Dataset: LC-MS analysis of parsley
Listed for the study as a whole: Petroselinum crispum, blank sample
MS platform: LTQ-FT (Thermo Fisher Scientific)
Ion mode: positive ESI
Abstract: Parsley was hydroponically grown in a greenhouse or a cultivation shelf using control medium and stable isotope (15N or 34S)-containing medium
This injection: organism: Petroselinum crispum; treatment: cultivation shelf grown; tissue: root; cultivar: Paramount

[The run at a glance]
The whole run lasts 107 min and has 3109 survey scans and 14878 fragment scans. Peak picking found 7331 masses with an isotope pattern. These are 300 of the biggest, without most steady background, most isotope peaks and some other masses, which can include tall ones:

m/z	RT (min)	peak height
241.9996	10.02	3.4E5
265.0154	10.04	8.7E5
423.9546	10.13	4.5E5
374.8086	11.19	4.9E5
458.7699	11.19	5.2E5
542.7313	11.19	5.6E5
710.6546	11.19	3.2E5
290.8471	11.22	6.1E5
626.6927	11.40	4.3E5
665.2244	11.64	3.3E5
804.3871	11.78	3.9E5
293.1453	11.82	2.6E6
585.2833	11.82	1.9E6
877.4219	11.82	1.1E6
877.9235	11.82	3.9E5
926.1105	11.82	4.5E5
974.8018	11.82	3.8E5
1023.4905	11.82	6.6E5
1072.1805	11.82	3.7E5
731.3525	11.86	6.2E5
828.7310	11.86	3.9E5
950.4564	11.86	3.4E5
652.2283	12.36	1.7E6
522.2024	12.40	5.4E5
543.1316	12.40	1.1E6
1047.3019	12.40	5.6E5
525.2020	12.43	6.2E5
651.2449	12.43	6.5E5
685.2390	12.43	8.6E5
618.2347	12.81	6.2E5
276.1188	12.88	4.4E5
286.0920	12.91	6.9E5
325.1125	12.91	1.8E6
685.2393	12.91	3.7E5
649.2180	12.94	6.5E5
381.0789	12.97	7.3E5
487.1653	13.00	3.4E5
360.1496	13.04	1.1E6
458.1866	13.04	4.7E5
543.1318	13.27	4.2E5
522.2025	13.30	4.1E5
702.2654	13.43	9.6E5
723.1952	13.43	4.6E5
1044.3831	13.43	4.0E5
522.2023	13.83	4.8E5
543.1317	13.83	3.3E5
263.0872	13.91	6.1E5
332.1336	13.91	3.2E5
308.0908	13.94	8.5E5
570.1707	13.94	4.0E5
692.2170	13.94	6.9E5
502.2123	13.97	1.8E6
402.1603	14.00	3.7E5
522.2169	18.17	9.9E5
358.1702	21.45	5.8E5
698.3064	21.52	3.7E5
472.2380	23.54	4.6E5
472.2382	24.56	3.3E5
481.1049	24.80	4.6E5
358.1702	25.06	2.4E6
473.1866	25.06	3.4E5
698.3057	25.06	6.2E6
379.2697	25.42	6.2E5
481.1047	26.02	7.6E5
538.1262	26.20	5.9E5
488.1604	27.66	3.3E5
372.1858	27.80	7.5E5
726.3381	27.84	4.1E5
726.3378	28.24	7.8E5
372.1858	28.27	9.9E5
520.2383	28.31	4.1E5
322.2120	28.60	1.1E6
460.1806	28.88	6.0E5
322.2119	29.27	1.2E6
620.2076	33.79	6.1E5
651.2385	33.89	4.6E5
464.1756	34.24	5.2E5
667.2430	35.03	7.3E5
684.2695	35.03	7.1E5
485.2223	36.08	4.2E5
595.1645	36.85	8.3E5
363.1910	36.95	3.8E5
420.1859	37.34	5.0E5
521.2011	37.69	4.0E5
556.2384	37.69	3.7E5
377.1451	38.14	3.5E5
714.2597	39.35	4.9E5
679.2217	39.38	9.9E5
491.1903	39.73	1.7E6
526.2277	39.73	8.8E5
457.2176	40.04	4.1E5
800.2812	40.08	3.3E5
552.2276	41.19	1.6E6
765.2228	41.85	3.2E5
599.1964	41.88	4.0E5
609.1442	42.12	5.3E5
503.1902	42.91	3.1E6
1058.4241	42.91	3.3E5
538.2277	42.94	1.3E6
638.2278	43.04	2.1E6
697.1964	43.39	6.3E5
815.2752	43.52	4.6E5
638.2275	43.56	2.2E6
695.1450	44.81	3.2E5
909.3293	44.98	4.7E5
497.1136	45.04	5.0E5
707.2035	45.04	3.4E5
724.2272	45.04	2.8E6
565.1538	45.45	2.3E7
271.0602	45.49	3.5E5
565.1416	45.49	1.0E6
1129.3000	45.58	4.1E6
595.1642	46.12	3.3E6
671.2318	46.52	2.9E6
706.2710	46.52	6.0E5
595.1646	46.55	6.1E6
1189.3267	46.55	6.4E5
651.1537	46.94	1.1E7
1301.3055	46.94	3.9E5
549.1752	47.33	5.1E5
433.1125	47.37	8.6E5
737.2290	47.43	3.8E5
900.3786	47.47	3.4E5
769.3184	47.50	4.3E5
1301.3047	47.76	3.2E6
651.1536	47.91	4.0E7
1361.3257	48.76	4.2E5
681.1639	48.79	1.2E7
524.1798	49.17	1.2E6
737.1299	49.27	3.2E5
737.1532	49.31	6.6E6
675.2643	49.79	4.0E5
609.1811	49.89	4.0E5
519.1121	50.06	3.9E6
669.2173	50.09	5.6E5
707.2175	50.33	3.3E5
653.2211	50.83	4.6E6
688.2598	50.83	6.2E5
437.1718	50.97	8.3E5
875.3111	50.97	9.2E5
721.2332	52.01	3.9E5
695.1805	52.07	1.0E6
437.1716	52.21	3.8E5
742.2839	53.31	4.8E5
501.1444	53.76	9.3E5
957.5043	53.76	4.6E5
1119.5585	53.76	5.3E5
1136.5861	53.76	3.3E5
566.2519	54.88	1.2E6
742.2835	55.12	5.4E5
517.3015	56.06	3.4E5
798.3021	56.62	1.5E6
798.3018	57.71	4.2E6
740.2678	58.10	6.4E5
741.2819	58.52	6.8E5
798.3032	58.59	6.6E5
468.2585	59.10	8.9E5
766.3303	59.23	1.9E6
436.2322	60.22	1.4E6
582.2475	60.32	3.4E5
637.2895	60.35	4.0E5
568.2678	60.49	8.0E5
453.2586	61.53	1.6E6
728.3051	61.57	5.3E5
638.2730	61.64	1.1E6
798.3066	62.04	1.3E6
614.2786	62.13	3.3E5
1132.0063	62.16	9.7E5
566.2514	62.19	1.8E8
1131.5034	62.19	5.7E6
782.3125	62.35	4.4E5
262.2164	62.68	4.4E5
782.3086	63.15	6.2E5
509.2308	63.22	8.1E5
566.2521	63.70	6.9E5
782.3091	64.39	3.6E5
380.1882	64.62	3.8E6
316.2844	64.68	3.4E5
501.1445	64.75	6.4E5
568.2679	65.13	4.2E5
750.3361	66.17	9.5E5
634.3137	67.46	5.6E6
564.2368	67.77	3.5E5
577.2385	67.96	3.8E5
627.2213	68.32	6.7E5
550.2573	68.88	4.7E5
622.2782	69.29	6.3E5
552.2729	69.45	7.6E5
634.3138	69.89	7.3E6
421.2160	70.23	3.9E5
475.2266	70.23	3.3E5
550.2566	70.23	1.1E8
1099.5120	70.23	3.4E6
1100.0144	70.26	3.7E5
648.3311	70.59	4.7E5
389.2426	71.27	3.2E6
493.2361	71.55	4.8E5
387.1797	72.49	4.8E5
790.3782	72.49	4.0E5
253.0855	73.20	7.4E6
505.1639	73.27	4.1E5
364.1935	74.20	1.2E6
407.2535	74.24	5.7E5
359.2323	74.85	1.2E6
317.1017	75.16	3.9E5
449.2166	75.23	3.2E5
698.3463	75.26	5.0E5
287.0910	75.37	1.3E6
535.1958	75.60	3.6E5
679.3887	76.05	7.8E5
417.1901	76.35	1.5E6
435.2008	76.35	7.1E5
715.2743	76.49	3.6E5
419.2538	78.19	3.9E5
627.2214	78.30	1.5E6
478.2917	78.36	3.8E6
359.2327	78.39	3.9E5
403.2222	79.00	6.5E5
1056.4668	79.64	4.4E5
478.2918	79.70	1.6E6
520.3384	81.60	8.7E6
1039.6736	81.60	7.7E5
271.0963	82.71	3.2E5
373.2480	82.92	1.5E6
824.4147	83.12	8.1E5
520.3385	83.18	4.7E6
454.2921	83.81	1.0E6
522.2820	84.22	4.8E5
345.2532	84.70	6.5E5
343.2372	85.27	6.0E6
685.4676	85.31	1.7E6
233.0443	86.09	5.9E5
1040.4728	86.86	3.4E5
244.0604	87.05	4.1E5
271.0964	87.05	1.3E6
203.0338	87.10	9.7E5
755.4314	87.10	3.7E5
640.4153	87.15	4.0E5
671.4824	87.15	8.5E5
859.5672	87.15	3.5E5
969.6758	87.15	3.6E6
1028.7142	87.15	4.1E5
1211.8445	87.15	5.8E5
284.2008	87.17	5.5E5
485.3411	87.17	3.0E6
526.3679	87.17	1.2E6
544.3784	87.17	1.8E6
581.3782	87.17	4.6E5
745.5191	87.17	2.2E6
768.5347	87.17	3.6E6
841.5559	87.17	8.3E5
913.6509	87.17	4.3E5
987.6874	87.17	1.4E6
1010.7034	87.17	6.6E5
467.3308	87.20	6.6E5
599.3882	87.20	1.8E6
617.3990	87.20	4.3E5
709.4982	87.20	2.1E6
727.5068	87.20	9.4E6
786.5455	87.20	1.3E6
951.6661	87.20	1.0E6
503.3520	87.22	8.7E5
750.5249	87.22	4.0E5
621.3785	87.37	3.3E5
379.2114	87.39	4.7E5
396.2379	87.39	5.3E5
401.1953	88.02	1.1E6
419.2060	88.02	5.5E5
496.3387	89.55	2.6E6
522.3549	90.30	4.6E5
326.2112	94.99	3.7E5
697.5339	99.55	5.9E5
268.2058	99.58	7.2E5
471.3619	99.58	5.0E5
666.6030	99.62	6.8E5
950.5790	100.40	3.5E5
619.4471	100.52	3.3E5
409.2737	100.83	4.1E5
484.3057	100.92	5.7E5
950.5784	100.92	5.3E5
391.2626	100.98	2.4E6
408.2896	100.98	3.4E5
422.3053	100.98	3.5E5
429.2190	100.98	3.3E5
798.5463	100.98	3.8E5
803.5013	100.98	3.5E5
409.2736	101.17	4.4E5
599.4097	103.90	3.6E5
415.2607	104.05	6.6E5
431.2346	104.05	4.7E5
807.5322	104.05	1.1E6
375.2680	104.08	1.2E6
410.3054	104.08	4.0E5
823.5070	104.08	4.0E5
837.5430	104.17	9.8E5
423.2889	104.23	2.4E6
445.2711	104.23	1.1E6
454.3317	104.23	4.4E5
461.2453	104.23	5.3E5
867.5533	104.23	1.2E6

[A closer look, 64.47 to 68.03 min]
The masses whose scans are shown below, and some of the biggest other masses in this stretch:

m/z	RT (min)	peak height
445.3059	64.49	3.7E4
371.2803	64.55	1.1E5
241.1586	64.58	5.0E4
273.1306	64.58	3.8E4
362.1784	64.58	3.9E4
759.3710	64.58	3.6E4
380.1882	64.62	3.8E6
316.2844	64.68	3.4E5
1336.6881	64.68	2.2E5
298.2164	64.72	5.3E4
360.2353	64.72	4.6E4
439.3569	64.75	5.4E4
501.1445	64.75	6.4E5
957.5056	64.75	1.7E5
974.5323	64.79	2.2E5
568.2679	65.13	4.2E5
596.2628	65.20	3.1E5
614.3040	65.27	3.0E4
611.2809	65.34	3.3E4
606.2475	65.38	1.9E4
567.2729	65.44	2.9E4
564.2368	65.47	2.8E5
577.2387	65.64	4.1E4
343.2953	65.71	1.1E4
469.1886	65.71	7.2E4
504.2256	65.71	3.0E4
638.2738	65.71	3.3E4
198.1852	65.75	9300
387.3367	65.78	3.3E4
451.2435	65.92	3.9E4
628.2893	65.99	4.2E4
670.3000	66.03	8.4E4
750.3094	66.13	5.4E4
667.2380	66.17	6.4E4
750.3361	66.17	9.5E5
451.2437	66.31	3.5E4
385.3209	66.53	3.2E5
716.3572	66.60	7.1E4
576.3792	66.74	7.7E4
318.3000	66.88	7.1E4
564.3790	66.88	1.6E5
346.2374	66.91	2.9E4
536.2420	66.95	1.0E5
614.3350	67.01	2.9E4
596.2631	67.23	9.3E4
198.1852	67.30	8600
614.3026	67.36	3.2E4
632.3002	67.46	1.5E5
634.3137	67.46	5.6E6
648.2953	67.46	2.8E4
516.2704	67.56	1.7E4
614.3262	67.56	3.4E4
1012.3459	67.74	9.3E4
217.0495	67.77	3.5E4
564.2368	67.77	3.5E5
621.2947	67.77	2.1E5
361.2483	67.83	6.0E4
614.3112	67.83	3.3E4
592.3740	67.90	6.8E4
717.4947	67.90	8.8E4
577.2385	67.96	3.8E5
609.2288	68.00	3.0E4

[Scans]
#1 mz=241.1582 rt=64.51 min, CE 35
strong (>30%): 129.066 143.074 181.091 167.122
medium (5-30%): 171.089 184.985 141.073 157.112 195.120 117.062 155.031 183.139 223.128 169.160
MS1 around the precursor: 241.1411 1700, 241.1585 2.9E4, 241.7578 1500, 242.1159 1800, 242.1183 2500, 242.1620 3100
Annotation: No annotation.

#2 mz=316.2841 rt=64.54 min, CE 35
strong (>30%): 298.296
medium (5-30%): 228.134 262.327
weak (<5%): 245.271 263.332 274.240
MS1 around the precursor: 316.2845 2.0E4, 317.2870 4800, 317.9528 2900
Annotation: Tentative composition C18H38NO3+. A better scan would help confirm this. Much of the strong signal is not assigned to this ion.

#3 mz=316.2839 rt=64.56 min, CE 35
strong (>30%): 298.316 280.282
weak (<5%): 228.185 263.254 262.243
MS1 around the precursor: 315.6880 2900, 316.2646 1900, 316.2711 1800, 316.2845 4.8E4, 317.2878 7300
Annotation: Tentative composition C18H38NO3+. A better scan would help confirm this. Much of the strong signal is not assigned to this ion.

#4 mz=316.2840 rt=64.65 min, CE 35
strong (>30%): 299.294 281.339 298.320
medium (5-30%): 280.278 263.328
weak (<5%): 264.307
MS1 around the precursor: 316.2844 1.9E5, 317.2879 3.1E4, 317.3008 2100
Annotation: Tentative composition C18H38NO3+. A better scan would help confirm this. Much of the strong signal is not assigned to this ion.

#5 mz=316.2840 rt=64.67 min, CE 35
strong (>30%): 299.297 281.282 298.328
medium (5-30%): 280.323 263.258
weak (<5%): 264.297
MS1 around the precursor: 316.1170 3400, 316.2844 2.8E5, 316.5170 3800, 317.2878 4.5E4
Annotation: Tentative composition C18H38NO3+. A better scan would help confirm this. Much of the strong signal is not assigned to this ion.

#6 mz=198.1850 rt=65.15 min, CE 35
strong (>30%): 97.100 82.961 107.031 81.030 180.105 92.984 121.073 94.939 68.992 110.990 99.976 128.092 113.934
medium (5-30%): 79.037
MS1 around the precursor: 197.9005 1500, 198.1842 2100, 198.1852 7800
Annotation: Tentative composition C12H24NO+. Much of the strong signal is not assigned to this ion.

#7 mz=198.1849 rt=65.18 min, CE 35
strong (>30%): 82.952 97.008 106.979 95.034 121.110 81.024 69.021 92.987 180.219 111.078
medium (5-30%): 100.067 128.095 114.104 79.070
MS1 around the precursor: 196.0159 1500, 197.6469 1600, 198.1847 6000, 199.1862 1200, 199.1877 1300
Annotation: Tentative composition C12H24NO+. Much of the strong signal is not assigned to this ion.

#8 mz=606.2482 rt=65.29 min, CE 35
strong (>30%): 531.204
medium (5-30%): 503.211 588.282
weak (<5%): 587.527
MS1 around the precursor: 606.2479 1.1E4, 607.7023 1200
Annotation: Tentative formulas, best first: C37H36NO7+ 0.19; C29H40N3O9S+ 0.10.

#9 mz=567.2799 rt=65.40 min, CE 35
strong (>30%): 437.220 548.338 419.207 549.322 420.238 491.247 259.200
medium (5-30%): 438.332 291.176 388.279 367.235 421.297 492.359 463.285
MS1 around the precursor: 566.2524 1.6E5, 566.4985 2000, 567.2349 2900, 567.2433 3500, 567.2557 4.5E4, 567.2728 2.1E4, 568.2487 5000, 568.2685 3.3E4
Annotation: Tentative composition C29H43O11+.

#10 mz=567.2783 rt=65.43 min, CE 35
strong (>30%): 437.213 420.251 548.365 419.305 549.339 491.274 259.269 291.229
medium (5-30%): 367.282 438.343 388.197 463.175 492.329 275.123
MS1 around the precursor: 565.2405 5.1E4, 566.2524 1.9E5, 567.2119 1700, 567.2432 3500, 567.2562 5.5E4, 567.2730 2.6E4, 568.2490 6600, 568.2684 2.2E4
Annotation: Tentative composition C29H43O11+. A better scan would help confirm this. Much of the strong signal is not assigned to this ion. The spectrum may be mixed.

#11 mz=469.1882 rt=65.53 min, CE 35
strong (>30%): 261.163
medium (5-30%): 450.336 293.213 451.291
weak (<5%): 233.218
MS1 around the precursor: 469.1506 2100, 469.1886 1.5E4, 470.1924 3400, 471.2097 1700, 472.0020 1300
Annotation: Tentative formulas, best first: C25H27F2N4OS+ 0.23; C22H28F3N4O2S+ 0.20.

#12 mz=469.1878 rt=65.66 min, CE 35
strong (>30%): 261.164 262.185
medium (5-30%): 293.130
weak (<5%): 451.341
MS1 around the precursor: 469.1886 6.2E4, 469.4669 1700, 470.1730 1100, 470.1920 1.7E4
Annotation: Tentative formulas, best first: C22H28F3N4O2S+ 0.27.

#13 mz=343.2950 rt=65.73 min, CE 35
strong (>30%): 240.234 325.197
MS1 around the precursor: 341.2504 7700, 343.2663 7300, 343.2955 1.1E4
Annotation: Tentative composition C19H39N2O3+.

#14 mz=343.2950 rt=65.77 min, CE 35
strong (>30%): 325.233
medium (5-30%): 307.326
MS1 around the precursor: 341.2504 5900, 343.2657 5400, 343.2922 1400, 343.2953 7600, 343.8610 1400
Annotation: Tentative composition C19H39N2O3+. Much of the strong signal is not assigned to this ion. The spectrum may be mixed.

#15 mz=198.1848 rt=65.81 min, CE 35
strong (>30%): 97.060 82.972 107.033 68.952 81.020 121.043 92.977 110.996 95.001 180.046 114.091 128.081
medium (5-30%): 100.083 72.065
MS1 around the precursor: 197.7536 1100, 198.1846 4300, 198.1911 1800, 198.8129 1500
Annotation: Tentative composition C12H24NO+. Much of the strong signal is not assigned to this ion. The spectrum may be mixed.

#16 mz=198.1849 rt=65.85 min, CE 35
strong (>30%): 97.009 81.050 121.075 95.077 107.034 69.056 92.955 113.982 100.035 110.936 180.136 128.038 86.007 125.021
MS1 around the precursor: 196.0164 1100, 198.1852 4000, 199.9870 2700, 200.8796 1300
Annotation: Tentative composition C12H24NO+. Much of the strong signal is not assigned to this ion.

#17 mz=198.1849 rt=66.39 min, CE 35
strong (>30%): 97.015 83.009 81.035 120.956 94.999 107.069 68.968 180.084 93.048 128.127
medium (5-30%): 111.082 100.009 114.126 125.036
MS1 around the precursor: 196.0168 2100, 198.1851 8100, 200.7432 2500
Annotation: Tentative composition C12H24NO+. Much of the strong signal is not assigned to this ion.

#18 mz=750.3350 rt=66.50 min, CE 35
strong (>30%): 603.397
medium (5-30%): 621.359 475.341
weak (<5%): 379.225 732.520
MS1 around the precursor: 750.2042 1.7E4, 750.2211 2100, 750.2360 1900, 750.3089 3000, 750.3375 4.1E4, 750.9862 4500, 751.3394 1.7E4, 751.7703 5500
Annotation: Tentative formulas, best first: C32H59NNaO13P2+ 0.21.

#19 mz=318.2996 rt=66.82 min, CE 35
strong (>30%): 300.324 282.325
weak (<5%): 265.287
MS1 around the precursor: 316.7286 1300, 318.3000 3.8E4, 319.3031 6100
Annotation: Tentative composition C18H40NO3+. Much of the strong signal is not assigned to this ion.

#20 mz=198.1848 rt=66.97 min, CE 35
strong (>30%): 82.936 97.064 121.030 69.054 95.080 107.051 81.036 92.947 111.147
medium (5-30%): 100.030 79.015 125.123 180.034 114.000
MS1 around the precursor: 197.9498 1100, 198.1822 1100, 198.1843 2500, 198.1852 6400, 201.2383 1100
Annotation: Tentative composition C12H24NO+. Much of the strong signal is not assigned to this ion.

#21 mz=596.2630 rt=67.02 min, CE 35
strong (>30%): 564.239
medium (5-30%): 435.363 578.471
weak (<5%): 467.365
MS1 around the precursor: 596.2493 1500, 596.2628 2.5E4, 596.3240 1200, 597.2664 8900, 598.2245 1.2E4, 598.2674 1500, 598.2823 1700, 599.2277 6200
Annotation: Tentative formulas, best first: C36H38NO7+ 0.08.

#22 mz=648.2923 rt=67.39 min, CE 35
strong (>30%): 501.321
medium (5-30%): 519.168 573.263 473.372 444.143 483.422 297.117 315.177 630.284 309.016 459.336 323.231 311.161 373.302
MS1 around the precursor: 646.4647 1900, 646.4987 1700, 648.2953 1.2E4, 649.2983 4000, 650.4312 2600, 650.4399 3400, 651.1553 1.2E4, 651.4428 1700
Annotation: Tentative formulas, best first: C30H47N3NaO9S+ 0.25. Mass differences fit H2O to 630.284.

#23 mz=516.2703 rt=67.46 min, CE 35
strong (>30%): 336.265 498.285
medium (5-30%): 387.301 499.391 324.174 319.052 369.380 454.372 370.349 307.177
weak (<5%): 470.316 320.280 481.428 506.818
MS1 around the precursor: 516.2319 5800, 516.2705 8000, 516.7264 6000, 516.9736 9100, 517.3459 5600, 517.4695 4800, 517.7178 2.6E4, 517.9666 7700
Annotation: Tentative composition C27H38N3O7+. (p = 0.66) The spectrum may be mixed.
Peaks:
m/z 307.177 C14H27O7+
m/z 324.174 C24H22N+
m/z 336.265 C19H34N3O2+

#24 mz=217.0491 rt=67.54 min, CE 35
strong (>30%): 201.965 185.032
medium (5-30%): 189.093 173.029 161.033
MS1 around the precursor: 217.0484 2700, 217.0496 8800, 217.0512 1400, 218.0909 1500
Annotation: Composition C12H9O4+; not identified further. A better scan would help confirm this. Much of the strong signal is not assigned to this ion.

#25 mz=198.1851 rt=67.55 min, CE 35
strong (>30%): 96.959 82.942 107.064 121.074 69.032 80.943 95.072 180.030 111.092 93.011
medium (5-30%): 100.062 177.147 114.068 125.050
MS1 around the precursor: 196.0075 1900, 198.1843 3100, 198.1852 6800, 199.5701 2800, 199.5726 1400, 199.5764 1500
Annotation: Tentative composition C12H24NO+. Much of the strong signal is not assigned to this ion.

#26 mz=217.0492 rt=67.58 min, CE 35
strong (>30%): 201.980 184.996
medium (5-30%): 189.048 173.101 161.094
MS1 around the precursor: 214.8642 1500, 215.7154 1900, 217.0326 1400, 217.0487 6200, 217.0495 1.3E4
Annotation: Composition C12H9O4+; not identified further. A better scan would help confirm this. Much of the strong signal is not assigned to this ion.

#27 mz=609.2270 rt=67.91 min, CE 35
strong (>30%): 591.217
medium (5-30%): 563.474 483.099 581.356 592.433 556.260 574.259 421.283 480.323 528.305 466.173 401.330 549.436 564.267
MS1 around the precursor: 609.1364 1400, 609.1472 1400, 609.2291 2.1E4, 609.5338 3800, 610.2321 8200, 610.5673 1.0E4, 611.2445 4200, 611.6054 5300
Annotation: Tentative formulas, best first: C28H37N2O13+ 0.45. Mass differences fit H2O to 591.217.

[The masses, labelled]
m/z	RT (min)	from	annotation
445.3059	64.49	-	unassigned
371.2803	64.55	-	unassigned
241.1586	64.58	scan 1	unassigned
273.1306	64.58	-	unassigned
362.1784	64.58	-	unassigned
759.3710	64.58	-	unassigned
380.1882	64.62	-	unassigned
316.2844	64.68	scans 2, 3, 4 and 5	tentatively C18H38NO3+ (the spectrum may be mixed)
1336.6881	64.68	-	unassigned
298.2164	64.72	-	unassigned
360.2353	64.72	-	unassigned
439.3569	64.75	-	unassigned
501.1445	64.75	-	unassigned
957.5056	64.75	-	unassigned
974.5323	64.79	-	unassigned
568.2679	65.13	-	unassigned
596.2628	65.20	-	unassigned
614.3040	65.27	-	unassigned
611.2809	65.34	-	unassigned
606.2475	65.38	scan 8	unassigned
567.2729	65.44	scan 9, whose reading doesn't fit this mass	unassigned
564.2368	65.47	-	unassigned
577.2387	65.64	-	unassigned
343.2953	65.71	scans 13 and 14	tentatively C19H39N2O3+
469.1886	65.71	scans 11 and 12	unassigned
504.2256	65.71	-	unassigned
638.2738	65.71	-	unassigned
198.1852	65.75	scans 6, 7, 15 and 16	tentatively C12H24NO+ (the spectrum may be mixed)
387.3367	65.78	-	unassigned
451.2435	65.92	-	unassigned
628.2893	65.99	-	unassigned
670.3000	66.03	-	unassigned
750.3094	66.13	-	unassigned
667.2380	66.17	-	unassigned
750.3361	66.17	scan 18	unassigned
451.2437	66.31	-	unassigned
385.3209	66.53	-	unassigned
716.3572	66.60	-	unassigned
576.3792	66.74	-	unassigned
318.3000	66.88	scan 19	tentatively C18H40NO3+ (the spectrum may be mixed)
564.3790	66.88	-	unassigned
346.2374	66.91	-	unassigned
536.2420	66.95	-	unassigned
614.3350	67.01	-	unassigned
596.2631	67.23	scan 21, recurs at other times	unassigned (perhaps background, or a peak's tail)
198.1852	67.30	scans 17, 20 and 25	tentatively C12H24NO+ (the spectrum may be mixed)
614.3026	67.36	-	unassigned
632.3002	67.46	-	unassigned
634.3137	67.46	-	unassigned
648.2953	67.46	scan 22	unassigned
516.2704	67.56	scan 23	tentatively C27H38N3O7+ (the spectrum may be mixed)
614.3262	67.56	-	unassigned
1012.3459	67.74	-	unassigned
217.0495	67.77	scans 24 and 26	probably C12H9O4+ (the spectrum may be mixed)
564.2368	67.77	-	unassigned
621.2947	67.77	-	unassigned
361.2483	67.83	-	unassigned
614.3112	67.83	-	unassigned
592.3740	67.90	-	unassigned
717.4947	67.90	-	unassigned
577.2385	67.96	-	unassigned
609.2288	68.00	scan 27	unassigned